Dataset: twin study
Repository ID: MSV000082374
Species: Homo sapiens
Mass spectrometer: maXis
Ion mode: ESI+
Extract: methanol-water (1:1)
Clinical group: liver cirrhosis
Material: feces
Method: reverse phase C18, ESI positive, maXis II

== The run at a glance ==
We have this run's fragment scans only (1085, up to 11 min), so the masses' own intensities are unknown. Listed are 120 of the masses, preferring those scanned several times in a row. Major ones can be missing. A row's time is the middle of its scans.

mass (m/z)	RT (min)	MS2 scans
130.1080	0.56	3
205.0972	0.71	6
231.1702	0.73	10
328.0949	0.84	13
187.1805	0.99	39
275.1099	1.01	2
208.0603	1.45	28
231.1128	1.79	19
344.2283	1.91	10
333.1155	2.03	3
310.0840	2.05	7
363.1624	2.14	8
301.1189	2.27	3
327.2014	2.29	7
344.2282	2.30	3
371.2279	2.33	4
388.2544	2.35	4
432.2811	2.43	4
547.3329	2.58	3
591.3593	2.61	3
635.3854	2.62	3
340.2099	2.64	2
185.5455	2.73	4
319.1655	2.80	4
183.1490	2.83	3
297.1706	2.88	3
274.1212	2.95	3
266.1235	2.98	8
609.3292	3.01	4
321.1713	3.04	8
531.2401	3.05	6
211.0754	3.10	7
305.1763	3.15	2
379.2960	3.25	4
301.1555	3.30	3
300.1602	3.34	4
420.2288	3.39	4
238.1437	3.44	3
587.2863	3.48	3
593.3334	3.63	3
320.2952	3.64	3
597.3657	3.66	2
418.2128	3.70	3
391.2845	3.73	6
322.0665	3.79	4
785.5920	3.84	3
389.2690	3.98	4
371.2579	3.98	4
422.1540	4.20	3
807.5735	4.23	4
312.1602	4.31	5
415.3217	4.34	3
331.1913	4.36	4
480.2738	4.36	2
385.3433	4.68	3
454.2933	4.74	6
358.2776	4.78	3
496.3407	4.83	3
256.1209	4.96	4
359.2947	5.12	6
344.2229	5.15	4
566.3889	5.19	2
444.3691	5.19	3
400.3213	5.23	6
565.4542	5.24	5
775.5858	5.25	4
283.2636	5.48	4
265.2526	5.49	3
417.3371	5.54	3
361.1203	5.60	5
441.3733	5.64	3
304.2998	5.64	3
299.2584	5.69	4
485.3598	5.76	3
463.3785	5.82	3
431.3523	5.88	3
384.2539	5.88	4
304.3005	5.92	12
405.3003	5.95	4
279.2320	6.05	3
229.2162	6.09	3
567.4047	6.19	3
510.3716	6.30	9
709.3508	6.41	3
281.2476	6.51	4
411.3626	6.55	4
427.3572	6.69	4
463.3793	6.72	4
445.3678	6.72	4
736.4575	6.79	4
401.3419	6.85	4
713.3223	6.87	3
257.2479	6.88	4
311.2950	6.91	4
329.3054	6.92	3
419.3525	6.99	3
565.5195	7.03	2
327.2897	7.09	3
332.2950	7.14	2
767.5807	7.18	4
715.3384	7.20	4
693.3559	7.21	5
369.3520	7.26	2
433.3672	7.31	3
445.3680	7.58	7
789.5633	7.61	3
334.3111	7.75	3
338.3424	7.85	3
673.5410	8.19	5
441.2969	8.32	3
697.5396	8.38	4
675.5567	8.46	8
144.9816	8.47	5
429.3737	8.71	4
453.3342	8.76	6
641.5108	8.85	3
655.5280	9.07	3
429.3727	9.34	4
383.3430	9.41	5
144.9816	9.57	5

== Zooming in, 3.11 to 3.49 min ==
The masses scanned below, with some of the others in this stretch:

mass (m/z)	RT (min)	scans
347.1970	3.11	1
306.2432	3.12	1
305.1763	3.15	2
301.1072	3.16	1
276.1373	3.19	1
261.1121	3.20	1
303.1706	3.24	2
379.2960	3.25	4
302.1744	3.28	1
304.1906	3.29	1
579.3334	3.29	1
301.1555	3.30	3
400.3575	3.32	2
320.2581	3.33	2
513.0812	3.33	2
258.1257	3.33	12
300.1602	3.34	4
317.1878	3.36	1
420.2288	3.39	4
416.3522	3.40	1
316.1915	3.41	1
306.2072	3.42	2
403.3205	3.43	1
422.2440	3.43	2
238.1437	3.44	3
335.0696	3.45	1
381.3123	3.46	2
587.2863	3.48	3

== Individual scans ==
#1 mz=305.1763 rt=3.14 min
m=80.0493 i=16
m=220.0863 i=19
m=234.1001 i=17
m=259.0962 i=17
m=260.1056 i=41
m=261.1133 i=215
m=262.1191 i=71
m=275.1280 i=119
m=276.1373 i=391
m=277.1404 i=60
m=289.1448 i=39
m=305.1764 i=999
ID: C19H21N4+; most likely C19H20N4 as [M+H]+. No structure assigned.

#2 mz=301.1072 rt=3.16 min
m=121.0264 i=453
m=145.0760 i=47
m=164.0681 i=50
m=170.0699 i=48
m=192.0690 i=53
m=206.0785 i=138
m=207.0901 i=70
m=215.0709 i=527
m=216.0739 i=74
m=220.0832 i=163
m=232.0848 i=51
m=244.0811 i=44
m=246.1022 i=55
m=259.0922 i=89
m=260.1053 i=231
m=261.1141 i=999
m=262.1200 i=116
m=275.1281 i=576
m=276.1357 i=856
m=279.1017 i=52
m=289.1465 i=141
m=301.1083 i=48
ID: Composition C17H17O5+; not identified further. This scan alone may not settle the call. Some main peaks are unassigned, so the spectrum may be mixed.

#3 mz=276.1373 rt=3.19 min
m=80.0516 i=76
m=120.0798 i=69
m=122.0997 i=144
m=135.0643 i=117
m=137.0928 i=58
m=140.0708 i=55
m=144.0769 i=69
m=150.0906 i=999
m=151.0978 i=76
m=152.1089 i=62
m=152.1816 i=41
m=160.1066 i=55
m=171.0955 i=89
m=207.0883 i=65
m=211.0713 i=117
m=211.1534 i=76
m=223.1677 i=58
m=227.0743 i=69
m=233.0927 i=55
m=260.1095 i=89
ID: Tentative composition C19H18NO+. May be an in-source fragment. Confidence 0.57.
Peak formulas, by exact mass:
  m/z 120.0798 C8H10N+ loss of C11H8O
  m/z 150.0906 C9H12NO+ loss of C10H6

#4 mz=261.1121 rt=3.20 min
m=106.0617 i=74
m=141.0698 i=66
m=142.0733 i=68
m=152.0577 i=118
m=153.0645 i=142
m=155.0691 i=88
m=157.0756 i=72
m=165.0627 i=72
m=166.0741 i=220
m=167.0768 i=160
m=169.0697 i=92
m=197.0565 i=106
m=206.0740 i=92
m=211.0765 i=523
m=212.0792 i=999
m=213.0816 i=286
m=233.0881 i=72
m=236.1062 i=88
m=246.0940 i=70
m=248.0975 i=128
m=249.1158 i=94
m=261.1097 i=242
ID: Tentative composition C15H17O4+. Some main peaks are unassigned, so the spectrum may be mixed.

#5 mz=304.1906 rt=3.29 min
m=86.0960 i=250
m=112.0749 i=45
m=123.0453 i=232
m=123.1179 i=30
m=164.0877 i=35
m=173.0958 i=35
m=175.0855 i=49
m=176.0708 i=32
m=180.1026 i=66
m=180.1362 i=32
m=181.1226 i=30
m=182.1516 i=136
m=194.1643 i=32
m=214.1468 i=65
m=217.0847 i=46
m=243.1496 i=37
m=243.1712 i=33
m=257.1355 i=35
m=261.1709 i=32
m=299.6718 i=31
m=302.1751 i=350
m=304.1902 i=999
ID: Tentative composition C18H26NO3+.

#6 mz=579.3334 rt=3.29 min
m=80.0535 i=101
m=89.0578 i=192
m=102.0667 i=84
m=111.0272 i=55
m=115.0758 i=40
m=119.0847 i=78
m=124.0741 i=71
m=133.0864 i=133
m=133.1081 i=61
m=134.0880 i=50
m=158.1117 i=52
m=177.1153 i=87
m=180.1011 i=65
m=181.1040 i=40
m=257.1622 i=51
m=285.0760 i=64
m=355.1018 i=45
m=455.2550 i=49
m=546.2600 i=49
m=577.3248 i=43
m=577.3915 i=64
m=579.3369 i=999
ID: Fragments with one fitting formula: 119.0847 C9H11+. No formula scored well. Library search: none.

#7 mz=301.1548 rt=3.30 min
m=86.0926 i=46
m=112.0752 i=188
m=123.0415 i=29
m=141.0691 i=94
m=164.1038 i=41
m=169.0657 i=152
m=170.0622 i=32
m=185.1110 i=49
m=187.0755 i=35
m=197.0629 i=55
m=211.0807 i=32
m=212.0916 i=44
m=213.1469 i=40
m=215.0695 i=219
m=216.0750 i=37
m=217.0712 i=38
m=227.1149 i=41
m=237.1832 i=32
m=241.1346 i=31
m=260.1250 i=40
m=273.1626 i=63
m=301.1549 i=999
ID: C17H21N2O3+; most likely C17H20N2O3 as [M+H]+. No structure assigned.

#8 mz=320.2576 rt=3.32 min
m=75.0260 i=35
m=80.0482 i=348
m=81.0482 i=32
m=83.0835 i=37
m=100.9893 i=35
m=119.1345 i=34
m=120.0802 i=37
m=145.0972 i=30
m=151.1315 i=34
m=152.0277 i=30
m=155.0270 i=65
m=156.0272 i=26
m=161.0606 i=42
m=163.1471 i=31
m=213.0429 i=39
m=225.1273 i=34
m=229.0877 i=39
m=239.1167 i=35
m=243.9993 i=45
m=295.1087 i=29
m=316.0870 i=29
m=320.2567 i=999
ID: Composition C20H34NO2+; not identified further. Confidence 0.90.
Peak formulas, by exact mass:
  m/z 80.0482 C5H6N+
  m/z 120.0802 C8H10N+
  m/z 163.1471 C12H19+ loss of C8H15NO2
  m/z 320.2567 C20H34NO2+ precursor

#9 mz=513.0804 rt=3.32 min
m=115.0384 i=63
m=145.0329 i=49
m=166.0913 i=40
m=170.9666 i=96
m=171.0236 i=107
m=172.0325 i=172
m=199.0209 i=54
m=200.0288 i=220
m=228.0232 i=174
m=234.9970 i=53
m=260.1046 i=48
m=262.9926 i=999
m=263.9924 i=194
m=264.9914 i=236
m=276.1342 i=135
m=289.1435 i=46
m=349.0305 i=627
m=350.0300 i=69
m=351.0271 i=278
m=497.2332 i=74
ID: Precursor loses C6H10O5 to 351.0271. Fragments with one fitting formula: 115.0384 C5H7O3+. No formula scored well. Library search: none.

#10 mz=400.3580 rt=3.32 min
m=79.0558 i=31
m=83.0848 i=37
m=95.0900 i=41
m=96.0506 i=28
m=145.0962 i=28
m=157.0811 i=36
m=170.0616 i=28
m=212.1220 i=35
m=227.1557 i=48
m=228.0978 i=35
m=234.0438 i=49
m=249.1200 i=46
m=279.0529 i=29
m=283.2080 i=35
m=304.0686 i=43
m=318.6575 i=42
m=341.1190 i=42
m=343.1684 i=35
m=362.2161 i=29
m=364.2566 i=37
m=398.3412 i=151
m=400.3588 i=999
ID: Fragments with one fitting formula: 145.0962 C6H13N2O2+, 83.0848 C6H11+. No formula scored well. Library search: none.

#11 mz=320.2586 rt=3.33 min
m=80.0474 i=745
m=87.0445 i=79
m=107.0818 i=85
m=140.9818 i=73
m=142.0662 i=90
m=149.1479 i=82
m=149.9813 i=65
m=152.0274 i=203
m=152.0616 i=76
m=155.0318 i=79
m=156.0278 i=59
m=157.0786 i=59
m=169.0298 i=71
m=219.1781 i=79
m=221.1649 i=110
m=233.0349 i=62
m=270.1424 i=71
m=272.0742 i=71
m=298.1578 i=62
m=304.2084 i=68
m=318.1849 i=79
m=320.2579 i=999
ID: Tentative composition C20H34NO2+. Some main peaks are unassigned, so the spectrum may be mixed.

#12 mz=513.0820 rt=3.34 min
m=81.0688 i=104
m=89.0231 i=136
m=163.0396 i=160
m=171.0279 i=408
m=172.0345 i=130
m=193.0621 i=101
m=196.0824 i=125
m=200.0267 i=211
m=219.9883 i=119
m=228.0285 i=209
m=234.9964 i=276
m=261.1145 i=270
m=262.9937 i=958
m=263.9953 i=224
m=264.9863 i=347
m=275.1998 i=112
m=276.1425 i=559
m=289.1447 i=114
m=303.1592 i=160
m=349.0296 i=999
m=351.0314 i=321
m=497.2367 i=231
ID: Fragments with one fitting formula: 89.0231 C3H5O3+, 81.0688 C6H9+. No formula scored well. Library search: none.

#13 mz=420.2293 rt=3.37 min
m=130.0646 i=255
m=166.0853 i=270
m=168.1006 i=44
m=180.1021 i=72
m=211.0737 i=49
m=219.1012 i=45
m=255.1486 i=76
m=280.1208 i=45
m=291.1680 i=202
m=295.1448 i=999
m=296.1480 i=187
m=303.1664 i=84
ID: Tentative composition C25H30N3O3+.

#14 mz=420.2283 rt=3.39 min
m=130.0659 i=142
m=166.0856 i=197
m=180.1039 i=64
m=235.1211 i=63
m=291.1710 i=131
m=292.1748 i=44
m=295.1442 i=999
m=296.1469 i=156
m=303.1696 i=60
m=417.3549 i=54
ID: C25H30N3O3+; most likely C25H29N3O3 as [M+H]+. No structure assigned. This scan alone may not settle the call. Confidence 0.73.
Peak formulas, by exact mass:
  m/z 166.0856 C9H12NO2+
  m/z 235.1211 C16H15N2+ loss of C9H15NO3
  m/z 291.1710 C19H21N3+•
  m/z 295.1442 C18H19N2O2+ loss of C7H11NO
  m/z 303.1696 C17H23N2O3+ loss of C8H7N

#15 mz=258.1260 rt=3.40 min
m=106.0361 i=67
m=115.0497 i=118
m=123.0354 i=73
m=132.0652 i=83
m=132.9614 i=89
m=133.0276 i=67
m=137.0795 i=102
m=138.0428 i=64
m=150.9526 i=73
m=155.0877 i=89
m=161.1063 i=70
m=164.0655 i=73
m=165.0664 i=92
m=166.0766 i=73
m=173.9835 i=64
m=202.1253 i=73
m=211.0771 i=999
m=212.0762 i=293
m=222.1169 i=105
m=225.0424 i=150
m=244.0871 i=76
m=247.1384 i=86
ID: Fragments with one fitting formula: 115.0497 C4H7N2O2+. No formula scored well. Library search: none.

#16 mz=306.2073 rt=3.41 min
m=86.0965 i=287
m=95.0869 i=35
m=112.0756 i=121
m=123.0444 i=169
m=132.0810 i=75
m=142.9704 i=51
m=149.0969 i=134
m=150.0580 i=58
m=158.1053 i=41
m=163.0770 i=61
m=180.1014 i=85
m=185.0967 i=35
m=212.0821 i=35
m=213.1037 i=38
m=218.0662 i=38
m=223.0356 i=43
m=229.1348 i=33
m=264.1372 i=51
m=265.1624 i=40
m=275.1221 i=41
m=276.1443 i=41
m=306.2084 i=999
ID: Fragments with one fitting formula: 112.0756 C6H10NO+, 86.0965 C5H12N+. Possible markers: 86.0965 (leucine or isoleucine immonium). No formula scored well. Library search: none.

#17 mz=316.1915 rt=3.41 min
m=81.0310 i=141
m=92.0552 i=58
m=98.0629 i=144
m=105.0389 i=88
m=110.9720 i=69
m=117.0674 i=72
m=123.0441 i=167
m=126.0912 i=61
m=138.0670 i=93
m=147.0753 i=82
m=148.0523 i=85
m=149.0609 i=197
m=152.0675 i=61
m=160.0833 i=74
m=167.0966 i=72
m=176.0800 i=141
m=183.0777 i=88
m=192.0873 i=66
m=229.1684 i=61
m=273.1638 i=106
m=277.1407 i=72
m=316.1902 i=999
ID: Fragments with one fitting formula: 126.0912 C7H12NO+, 123.0441 C7H7O2+. No formula scored well. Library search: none.

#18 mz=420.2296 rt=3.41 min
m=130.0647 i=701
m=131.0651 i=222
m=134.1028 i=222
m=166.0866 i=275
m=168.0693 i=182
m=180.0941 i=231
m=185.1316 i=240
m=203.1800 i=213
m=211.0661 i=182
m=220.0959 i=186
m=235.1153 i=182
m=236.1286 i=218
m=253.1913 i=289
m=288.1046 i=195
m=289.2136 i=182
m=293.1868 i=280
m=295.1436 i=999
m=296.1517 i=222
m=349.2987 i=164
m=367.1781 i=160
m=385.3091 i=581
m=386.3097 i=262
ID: Tentative composition C25H30N3O3+. This scan alone may not settle the call.

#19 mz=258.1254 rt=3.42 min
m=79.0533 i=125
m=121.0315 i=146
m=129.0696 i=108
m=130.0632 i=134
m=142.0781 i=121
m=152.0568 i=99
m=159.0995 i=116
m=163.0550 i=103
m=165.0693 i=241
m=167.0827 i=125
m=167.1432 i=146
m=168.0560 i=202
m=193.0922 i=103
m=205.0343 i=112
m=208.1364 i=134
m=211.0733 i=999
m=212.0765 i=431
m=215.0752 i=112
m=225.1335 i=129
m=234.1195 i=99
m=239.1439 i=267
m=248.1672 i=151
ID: Fragments with one fitting formula: 129.0696 C10H9+, 79.0533 C6H7+. No formula scored well. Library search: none.

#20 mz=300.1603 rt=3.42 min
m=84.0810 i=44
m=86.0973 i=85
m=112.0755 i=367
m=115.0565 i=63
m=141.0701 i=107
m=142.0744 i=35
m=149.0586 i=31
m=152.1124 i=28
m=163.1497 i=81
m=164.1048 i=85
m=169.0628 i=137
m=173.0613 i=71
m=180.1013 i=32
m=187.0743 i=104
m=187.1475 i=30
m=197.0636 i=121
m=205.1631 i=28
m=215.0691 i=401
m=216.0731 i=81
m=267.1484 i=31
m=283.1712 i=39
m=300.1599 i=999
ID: Fragments with one fitting formula: 112.0755 C6H10NO+, 84.0810 C5H10N+. No formula scored well. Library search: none.

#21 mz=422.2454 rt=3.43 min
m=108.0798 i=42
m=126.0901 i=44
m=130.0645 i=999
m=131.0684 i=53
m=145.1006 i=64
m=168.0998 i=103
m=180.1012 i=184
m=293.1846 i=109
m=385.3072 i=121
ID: C25H32N3O3+; most likely C25H31N3O3 as [M+H]+. No structure assigned. Confidence 0.89.
Peak formulas, by exact mass:
  m/z 108.0798 C7H10N+
  m/z 126.0901 C7H12NO+
  m/z 130.0645 C9H8N+
  m/z 145.1006 C11H13+
  m/z 180.1012 C10H14NO2+
  m/z 293.1846 C16H25N2O3+ loss of C9H7N

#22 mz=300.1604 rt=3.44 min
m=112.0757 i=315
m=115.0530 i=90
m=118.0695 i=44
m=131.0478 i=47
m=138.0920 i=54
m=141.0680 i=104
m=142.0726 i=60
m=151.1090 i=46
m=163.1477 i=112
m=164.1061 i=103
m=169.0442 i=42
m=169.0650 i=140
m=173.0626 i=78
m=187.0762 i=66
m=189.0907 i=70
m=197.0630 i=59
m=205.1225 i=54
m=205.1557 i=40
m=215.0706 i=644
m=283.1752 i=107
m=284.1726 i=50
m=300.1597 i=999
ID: Composition C18H22NO3+; not identified further. This scan alone may not settle the call.

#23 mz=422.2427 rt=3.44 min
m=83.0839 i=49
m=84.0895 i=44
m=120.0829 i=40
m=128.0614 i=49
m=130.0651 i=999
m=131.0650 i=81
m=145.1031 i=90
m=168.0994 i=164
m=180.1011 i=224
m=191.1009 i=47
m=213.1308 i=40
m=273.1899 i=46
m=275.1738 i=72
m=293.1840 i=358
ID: C25H32N3O3+; most likely C25H31N3O3 as [M+H]+. No structure assigned. Confidence 0.85.
Peak formulas, by exact mass:
  m/z 130.0651 C9H8N+
  m/z 180.1011 C10H14NO2+
  m/z 275.1738 C16H23N2O2+ loss of C9H9NO
  m/z 293.1840 C16H25N2O3+ loss of C9H7N

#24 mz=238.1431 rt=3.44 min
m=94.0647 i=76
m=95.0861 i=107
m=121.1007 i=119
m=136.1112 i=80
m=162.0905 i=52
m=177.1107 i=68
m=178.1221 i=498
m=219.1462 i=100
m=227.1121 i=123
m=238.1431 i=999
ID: C13H20NO3+; most likely C13H19NO3 as [M+H]+. No structure assigned. This scan alone may not settle the call. Confidence 0.72.
Peak formulas, by exact mass:
  m/z 94.0647 C6H8N+ loss of C7H12O3
  m/z 121.1007 C9H13+ loss of C4H7NO3
  m/z 136.1112 C9H14N+ loss of C4H6O3
  m/z 162.0905 C10H12NO+ loss of C3H8O2
  m/z 178.1221 C11H16NO+ loss of C2H4O2
  m/z 238.1431 C13H20NO3+ precursor

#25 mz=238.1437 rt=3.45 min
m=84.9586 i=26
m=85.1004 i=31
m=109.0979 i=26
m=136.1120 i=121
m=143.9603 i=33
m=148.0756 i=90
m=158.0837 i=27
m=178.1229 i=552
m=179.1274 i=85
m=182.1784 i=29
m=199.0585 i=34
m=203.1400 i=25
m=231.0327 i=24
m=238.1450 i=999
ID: Fragments with one fitting formula: 136.1120 C9H14N+, 85.1004 C6H13+. No formula scored well. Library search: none.

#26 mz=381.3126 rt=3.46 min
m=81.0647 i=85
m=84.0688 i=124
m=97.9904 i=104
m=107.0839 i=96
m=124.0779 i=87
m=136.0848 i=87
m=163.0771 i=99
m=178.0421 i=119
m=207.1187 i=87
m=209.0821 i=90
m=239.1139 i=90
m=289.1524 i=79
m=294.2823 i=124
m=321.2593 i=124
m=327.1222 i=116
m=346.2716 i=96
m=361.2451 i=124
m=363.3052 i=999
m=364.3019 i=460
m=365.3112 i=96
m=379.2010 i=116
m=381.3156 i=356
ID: Tentative composition C22H41N2O3+. This scan alone may not settle the call.

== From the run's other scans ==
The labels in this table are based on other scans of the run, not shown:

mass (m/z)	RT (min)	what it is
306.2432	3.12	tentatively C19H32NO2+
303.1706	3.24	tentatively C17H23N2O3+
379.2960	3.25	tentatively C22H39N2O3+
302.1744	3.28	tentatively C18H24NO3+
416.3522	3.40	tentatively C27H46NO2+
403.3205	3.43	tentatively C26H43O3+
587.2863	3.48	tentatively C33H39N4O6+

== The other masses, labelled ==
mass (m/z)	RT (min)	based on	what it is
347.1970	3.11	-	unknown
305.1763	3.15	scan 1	probably C19H20N4 [M+H]+
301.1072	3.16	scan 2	probably C17H17O5+ (the spectrum may be mixed)
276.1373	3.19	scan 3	tentatively C19H18NO+
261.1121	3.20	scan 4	tentatively C15H17O4+ (the spectrum may be mixed)
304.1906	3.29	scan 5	tentatively C18H26NO3+
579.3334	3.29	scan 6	unknown
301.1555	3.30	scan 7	probably C17H20N2O3 [M+H]+
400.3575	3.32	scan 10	unknown
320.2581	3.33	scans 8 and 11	C20H34NO2+
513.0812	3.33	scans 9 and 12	unknown
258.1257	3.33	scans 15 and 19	unknown
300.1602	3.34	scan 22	probably C18H22NO3+
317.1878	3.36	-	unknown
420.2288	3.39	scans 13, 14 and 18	probably C25H29N3O3 [M+H]+
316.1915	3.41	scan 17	unknown
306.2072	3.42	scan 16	unknown
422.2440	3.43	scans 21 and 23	probably C25H31N3O3 [M+H]+
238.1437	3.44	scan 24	probably C13H19NO3 [M+H]+
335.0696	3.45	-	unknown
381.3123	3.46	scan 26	tentatively C22H41N2O3+